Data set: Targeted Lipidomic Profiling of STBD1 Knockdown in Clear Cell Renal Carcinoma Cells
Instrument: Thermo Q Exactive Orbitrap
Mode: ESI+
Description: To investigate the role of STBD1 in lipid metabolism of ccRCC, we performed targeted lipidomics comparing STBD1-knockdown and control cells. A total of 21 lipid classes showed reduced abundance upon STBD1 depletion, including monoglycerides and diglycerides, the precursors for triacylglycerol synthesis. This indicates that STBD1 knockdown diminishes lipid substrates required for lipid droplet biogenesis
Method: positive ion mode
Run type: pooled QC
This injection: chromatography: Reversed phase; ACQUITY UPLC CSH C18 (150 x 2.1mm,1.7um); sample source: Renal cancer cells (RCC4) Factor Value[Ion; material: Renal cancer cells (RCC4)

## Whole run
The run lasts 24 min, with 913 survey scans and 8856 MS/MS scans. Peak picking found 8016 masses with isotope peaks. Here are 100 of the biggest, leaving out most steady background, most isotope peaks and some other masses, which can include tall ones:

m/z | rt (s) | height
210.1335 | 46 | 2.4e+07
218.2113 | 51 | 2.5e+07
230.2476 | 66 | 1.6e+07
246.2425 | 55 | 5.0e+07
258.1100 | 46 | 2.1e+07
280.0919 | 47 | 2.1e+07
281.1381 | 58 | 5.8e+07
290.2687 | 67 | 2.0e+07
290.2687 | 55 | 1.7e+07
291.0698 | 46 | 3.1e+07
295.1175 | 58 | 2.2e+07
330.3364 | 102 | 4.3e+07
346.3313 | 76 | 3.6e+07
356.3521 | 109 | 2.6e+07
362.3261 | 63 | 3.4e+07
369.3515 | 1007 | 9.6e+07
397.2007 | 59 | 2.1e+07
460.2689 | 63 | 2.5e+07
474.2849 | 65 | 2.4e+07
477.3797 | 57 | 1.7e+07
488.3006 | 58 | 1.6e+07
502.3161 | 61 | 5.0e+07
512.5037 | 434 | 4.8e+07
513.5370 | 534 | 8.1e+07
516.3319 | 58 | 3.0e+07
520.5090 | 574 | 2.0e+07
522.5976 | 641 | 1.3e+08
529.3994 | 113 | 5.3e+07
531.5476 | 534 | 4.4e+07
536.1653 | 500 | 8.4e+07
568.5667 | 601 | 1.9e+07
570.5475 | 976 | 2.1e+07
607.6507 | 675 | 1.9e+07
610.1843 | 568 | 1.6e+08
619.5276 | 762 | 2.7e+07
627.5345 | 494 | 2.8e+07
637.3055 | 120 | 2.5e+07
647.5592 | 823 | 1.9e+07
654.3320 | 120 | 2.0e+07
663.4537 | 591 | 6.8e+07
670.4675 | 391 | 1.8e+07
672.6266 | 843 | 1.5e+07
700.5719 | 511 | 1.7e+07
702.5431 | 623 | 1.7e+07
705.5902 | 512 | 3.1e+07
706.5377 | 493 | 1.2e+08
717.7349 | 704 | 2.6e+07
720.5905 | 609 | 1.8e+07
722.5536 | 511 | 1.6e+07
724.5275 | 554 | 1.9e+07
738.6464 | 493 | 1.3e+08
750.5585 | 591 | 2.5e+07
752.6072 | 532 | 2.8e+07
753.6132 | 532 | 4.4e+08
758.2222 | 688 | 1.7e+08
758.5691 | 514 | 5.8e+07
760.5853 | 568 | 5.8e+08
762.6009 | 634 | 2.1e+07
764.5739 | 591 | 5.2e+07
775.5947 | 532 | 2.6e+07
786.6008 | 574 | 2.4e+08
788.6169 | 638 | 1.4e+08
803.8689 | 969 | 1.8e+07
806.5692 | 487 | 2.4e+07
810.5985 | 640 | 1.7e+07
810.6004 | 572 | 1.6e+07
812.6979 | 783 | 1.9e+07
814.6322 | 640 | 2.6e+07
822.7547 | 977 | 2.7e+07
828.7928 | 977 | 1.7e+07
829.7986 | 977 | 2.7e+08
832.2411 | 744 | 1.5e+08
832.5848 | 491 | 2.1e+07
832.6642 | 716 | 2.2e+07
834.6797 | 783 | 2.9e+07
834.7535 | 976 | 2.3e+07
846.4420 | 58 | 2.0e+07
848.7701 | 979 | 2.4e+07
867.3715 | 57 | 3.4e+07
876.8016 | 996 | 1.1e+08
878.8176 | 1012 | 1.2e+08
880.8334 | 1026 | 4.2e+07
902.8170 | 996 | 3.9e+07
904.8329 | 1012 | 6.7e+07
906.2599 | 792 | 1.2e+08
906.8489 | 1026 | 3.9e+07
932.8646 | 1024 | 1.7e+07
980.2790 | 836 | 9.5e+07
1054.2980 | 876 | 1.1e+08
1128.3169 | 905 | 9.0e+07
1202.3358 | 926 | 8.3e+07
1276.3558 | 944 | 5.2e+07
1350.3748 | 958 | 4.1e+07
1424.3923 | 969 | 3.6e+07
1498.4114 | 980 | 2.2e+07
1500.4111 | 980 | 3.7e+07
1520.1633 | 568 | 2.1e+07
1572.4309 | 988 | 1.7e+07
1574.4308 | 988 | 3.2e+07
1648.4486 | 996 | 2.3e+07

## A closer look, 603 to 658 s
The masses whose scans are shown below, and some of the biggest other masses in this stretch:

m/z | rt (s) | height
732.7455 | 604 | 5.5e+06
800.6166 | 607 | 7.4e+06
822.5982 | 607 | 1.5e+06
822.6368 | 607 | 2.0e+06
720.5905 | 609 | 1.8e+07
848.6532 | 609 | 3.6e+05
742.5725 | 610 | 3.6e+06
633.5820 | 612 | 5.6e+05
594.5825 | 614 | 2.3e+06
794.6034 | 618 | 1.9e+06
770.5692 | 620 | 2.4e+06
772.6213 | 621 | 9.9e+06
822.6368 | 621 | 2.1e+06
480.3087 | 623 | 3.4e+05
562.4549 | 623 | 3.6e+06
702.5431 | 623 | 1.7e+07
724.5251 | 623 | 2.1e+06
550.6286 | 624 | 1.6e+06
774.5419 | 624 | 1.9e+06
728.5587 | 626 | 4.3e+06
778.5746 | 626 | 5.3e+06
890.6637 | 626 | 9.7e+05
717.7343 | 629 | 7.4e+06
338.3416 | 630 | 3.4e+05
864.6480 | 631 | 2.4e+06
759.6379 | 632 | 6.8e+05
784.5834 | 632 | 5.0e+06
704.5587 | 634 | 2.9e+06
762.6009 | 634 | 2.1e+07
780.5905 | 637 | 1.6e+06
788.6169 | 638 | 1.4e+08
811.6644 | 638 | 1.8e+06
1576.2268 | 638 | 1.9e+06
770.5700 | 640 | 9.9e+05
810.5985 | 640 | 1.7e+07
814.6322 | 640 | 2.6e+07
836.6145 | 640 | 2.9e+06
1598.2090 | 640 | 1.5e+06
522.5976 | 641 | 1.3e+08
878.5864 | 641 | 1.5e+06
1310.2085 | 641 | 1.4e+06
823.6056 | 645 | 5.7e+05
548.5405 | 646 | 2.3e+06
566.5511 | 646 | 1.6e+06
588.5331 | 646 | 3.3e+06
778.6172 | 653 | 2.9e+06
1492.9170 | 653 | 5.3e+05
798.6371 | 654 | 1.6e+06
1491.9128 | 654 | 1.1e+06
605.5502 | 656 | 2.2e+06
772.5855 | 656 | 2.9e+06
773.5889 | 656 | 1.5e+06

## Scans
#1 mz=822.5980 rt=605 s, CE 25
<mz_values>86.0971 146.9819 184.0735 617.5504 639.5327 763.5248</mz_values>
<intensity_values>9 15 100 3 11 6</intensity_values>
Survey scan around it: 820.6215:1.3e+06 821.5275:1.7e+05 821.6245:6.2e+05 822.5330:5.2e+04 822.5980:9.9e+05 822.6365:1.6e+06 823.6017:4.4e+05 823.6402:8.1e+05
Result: The ion is C45H86NNaO8P+. (p = 0.98). Class: Glycerophospholipids. This ion alone may not settle the call.
Peak assignments: 146.9819 C2H5NaO4P+; 86.0971 C5H12N+

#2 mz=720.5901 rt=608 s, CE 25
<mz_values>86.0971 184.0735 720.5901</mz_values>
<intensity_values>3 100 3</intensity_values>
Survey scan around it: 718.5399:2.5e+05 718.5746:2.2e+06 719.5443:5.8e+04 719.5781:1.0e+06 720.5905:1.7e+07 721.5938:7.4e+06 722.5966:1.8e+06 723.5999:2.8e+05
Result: The ion is C40H83NO7P+. (p = 1.00). Class: Glycerophospholipids.
Peak assignments: 720.5901 C40H83NO7P+ (precursor); 184.0735 C5H15NO4P+

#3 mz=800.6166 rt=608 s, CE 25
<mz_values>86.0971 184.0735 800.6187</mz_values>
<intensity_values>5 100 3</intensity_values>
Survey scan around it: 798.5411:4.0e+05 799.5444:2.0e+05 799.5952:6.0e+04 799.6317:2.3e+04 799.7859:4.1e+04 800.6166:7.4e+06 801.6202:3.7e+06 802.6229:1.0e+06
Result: C45H87NO8P+; most likely C45H86NO8P as [M+H]+. No structure assigned. (p = 0.98). Class: Glycerophospholipids.
Peak assignments: 800.6187 C45H87NO8P+ (precursor); 184.0735 C5H15NO4P+; 86.0971 C5H12N+

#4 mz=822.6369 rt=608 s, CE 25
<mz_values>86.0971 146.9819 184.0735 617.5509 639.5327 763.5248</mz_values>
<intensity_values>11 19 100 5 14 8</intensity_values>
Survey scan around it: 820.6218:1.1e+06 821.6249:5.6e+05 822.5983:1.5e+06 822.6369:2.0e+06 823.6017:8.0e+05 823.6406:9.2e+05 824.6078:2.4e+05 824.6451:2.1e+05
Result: C48H89NO7P+; most likely C48H88NO7P as [M+H]+. No structure assigned. (p = 0.96). Class: Glycerophospholipids.
Peak assignments: 184.0735 C5H15NO4P+; 86.0971 C5H12N+

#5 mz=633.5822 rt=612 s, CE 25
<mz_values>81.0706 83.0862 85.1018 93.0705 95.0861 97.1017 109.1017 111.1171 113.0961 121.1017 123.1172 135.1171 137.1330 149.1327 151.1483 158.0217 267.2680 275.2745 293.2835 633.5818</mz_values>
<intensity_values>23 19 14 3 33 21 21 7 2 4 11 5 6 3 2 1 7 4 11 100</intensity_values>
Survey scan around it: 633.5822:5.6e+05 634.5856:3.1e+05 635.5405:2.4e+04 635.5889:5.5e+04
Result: C41H77O4+; most likely C41H78O5 as [M+H-H2O]+. No structure assigned. (p = 0.93). Class: Glycerolipids.
Peak assignments: 633.5818 C41H77O4+ (precursor); 275.2745 C20H35+; 151.1483 C11H19+; 149.1327 C11H17+; 137.1330 C10H17+; 135.1171 C10H15+; 123.1172 C9H15+; 121.1017 C9H13+; 113.0961 C7H13O+; 111.1171 C8H15+; 109.1017 C8H13+; 97.1017 C7H13+; 95.0861 C7H11+; 93.0705 C7H9+; 85.1018 C6H13+; 83.0862 C6H11+; 81.0706 C6H9+

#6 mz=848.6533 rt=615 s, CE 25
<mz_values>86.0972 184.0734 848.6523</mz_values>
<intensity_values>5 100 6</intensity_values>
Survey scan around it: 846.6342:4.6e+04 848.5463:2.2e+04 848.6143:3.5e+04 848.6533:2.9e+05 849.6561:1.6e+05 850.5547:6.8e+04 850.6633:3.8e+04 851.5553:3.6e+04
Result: C50H91NO7P+; most likely C50H90NO7P as [M+H]+. No structure assigned. (p = 0.81).
Peak assignments: 848.6523 C50H91NO7P+ (precursor); 184.0734 C5H15NO4P+; 86.0972 C5H12N+

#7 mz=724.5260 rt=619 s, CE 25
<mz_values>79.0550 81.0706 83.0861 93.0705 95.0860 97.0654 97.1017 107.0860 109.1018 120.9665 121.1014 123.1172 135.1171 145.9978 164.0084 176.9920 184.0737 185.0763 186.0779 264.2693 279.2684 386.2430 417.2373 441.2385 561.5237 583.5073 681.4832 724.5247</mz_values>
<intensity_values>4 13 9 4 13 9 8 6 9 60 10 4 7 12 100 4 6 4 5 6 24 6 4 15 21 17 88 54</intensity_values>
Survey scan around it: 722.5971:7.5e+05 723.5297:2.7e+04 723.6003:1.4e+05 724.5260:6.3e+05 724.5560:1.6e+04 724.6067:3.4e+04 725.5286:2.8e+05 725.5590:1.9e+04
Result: The ion is C39H76NNaO7P+. (p = 0.95). Class: Glycerophospholipids.
Peak assignments: 724.5247 C39H76NNaO7P+ (precursor); 583.5073 C37H68NaO3+; 561.5237 C35H70NaO3+; 441.2385 C21H39NaO6P+; 264.2693 C18H34N+; 186.0779 C8H12NO4+; 164.0084 C2H8NNaO4P+; 145.9978 C2H6NNaO3P+; 135.1171 C10H15+; 123.1172 C9H15+; 121.1014 C9H13+; 109.1018 C8H13+; 107.0860 C8H11+; 97.1017 C7H13+; 97.0654 C6H9O+; 95.0860 C7H11+; 83.0861 C6H11+; 81.0706 C6H9+

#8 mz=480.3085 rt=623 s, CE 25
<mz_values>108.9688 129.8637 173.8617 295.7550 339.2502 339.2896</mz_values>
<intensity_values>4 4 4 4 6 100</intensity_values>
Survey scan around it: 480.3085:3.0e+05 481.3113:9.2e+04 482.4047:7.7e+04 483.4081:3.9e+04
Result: Fragments are those of a lysophosphatidylethanolamine. Mass fits LPE 18:1, C23H46NO7P, as [M+H]+. The chain is known only by its carbons and double bonds.

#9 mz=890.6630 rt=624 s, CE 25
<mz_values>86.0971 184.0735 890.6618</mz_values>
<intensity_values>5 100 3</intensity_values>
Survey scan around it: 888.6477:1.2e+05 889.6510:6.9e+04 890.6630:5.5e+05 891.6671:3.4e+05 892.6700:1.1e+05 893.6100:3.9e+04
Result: Lipid PC 44:6 (C52H92NO8P, [M+H]+); chains and positions are not fixed. (p = 0.92).
Peak assignments: 890.6618 C52H93NO8P+ (precursor); 184.0735 C5H15NO4P+; 86.0971 C5H12N+

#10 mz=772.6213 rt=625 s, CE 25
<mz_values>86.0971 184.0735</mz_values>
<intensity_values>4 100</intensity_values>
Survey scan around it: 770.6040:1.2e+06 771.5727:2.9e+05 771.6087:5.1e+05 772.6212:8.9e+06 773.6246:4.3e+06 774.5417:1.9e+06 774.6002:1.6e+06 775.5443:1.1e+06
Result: Lipid PC O-36:2 (C44H86NO7P, [M+H]+); chains and positions are not fixed. (p = 0.97).
Peak assignments: 184.0735 C5H15NO4P+; 86.0971 C5H12N+

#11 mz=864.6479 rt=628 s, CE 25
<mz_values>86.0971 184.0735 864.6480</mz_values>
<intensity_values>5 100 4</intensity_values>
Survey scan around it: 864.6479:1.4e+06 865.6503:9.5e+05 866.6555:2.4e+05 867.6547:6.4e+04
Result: C50H91NO8P+; most likely C50H90NO8P as [M+H]+. No structure assigned. (p = 1.00). Class: Glycerophospholipids.
Peak assignments: 864.6480 C50H91NO8P+ (precursor); 184.0735 C5H15NO4P+; 86.0971 C5H12N+

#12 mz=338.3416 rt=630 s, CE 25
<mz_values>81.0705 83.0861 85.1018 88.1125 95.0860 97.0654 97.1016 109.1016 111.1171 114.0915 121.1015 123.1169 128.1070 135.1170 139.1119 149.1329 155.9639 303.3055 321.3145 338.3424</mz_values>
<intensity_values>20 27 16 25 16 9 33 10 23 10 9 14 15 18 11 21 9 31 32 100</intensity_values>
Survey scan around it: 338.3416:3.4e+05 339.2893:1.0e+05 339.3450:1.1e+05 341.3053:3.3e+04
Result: Lipid FA 22:1 amide (C22H43NO, [M+H]+); chains and positions are not fixed. (p = 0.94).
Peak assignments: 338.3424 C22H44NO+ (precursor); 303.3055 C22H39+ loss of H2O + NH3; 149.1329 C11H17+; 139.1119 C9H15O+; 135.1170 C10H15+; 128.1070 C7H14NO+; 123.1169 C9H15+; 121.1015 C9H13+; 114.0915 C6H12NO+; 111.1171 C8H15+; 109.1016 C8H13+; 97.1016 C7H13+; 97.0654 C6H9O+; 95.0860 C7H11+; 88.1125 C5H14N+; 85.1018 C6H13+; 83.0861 C6H11+; 81.0705 C6H9+

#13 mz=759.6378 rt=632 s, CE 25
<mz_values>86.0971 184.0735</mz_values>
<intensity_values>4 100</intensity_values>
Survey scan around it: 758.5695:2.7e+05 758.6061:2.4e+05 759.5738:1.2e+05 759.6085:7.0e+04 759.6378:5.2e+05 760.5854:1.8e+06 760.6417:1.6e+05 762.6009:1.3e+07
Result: sphingomyelin; SM 38:1;O2; C43H87N2O6P; [M+H]+. Sum composition; the individual chains are not resolved.
Peak assignments: 184.0735 C5H15NO4P+; 86.0971 C5H12N+

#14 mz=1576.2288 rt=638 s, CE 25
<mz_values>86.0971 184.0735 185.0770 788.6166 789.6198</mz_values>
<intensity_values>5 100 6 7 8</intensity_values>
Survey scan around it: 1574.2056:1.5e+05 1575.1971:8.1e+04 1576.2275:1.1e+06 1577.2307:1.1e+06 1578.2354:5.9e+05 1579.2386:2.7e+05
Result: Lipid PC 36:1 (C44H86NO8P, [2M+H]+); chains and positions are not fixed. This ion alone may not settle the call. (p = 0.90).
Peak assignments: 184.0735 C5H15NO4P+; 86.0971 C5H12N+

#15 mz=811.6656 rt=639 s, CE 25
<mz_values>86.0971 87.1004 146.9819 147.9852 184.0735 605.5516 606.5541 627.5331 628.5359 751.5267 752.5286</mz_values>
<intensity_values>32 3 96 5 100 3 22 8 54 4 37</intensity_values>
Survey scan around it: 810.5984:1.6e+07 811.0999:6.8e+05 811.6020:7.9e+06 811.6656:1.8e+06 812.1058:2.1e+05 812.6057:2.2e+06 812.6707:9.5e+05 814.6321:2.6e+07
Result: Lipid SM 42:3;O2 (C47H91N2O6P, [M+H]+); chains and positions are not fixed. The spectrum may be mixed.

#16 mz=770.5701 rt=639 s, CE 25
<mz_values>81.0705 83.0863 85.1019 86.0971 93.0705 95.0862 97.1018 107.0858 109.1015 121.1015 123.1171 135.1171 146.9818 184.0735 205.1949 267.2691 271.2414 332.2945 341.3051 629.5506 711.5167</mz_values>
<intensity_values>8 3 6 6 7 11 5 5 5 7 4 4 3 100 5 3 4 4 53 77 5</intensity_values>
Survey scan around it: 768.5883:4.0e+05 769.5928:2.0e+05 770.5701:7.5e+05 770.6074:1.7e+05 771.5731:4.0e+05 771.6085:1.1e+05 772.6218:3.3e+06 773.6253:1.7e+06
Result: The ion is C43H81NO8P+.

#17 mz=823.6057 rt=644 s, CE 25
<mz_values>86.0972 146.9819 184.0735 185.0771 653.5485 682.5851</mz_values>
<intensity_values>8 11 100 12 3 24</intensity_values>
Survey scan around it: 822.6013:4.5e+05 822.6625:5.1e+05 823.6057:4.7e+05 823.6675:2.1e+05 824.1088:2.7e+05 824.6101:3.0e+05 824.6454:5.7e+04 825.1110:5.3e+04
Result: Best ion formula, uncertain: C47H85NO8P+. (p = 0.88) Class: Glycerophospholipids. The selected precursor is its M+1 isotope peak.

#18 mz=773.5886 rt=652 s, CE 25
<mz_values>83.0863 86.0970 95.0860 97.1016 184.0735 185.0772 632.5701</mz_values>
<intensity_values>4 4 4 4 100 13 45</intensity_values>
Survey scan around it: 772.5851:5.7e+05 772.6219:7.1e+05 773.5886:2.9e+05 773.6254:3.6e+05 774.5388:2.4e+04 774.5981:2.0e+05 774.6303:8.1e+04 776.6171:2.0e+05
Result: The ion is C43H83NO8P+. (p = 0.98) Class: Glycerophospholipids. The selected precursor is its M+1 isotope peak. The spectrum may be mixed.

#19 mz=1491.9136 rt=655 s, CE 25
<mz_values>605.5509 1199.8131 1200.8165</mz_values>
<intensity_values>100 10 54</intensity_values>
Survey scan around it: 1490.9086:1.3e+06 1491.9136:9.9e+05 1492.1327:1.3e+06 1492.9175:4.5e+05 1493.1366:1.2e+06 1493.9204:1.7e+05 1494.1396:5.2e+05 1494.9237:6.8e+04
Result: Best ion formula, uncertain: C73H133N3NaO26+. The selected precursor is its M+1 isotope peak. The spectrum may be mixed.

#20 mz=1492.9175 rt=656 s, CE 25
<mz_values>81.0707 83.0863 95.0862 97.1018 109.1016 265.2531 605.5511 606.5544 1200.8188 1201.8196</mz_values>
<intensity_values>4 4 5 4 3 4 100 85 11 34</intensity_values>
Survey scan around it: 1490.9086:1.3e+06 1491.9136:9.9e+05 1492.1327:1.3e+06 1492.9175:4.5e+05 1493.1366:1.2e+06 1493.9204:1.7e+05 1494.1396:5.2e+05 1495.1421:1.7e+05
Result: Best ion formula, uncertain: C73H133N3NaO26+. The selected precursor is its M+2 isotope peak. The spectrum may be mixed.

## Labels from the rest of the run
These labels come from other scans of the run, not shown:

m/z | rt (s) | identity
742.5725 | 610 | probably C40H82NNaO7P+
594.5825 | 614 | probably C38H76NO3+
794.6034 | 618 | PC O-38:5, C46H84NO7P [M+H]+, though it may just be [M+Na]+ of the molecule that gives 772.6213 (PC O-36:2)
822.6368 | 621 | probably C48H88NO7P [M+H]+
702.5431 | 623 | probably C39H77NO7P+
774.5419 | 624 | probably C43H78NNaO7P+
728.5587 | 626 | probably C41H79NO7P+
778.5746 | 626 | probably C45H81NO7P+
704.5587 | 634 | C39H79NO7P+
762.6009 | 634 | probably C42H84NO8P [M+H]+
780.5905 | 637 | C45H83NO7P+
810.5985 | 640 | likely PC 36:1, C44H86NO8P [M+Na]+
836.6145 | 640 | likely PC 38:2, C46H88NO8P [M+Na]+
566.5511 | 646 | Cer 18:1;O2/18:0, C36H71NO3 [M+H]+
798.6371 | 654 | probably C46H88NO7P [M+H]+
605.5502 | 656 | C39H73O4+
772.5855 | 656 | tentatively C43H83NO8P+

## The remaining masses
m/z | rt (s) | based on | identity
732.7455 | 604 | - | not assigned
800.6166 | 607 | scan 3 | probably C45H86NO8P [M+H]+
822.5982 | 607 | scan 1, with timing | probably [M+Na]+ of the molecule that gives 800.6166 (C45H86NO8P)
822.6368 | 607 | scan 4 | probably C48H88NO7P [M+H]+
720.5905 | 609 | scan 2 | C40H83NO7P+
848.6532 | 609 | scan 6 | probably C50H90NO7P [M+H]+
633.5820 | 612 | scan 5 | probably C41H78O5 [M+H-H2O]+
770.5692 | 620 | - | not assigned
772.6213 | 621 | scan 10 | PC O-36:2, C44H86NO7P [M+H]+
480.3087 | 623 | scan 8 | LPE 18:1, C23H46NO7P [M+H]+
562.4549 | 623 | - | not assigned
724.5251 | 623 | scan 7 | C39H76NNaO7P+
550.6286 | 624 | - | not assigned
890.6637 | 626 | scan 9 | PC 44:6, C52H92NO8P [M+H]+
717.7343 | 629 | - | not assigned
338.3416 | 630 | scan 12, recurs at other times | FA 22:1 amide, C22H43NO [M+H]+, usually a lab contaminant (perhaps background, or a peak's tail)
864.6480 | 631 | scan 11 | probably C50H90NO8P [M+H]+
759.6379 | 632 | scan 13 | SM 38:1;O2, C43H87N2O6P [M+H]+
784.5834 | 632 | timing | probably [M+Na]+ of the molecule that gives 762.6009 (C42H84NO8P)
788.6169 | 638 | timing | probably [M+H]+ of the molecule that gives 810.5985 (likely PC 36:1)
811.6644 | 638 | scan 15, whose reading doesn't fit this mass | not assigned
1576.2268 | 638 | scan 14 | likely PC 36:1, C44H86NO8P [2M+H]+
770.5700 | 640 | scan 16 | probably C43H81NO8P+
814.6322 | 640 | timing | probably [M+H]+ of the molecule that gives 836.6145 (likely PC 38:2)
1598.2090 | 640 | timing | probably [2M+Na]+ of the molecule that gives 810.5985 (likely PC 36:1)
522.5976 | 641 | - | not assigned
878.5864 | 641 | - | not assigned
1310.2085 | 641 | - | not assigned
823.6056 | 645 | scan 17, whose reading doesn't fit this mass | not assigned
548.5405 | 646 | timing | probably [M+H-H2O]+ of the molecule that gives 566.5511 (Cer 18:1;O2/18:0)
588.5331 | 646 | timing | probably [M+Na]+ of the molecule that gives 566.5511 (Cer 18:1;O2/18:0)
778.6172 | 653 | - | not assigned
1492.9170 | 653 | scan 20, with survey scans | probably an isotope peak of 1490.9089
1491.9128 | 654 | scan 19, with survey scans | probably an isotope peak of 1490.9089
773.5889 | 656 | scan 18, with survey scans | probably an isotope peak of 772.5855

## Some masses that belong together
- At 607 s, 2 masses probably come from one molecule, C45H86NO8P: 800.6166 [M+H]+ and 822.5982 [M+Na]+.
- At 634 s, 2 masses probably come from one molecule, C42H84NO8P: 762.6009 [M+H]+ and 784.5834 [M+Na]+.
- At 640 s, 3 masses probably come from one molecule, likely PC 36:1 (C44H86NO8P): 810.5985 [M+Na]+, 788.6169 [M+H]+ and 1598.2090 [2M+Na]+.
- At 640 s, 2 masses probably come from one molecule, likely PC 38:2 (C46H88NO8P): 836.6145 [M+Na]+ and 814.6322 [M+H]+.
- At 646 s, 3 masses probably come from one molecule, Cer 18:1;O2/18:0 (C36H71NO3): 566.5511 [M+H]+, 588.5331 [M+Na]+ and 548.5405 [M+H-H2O]+.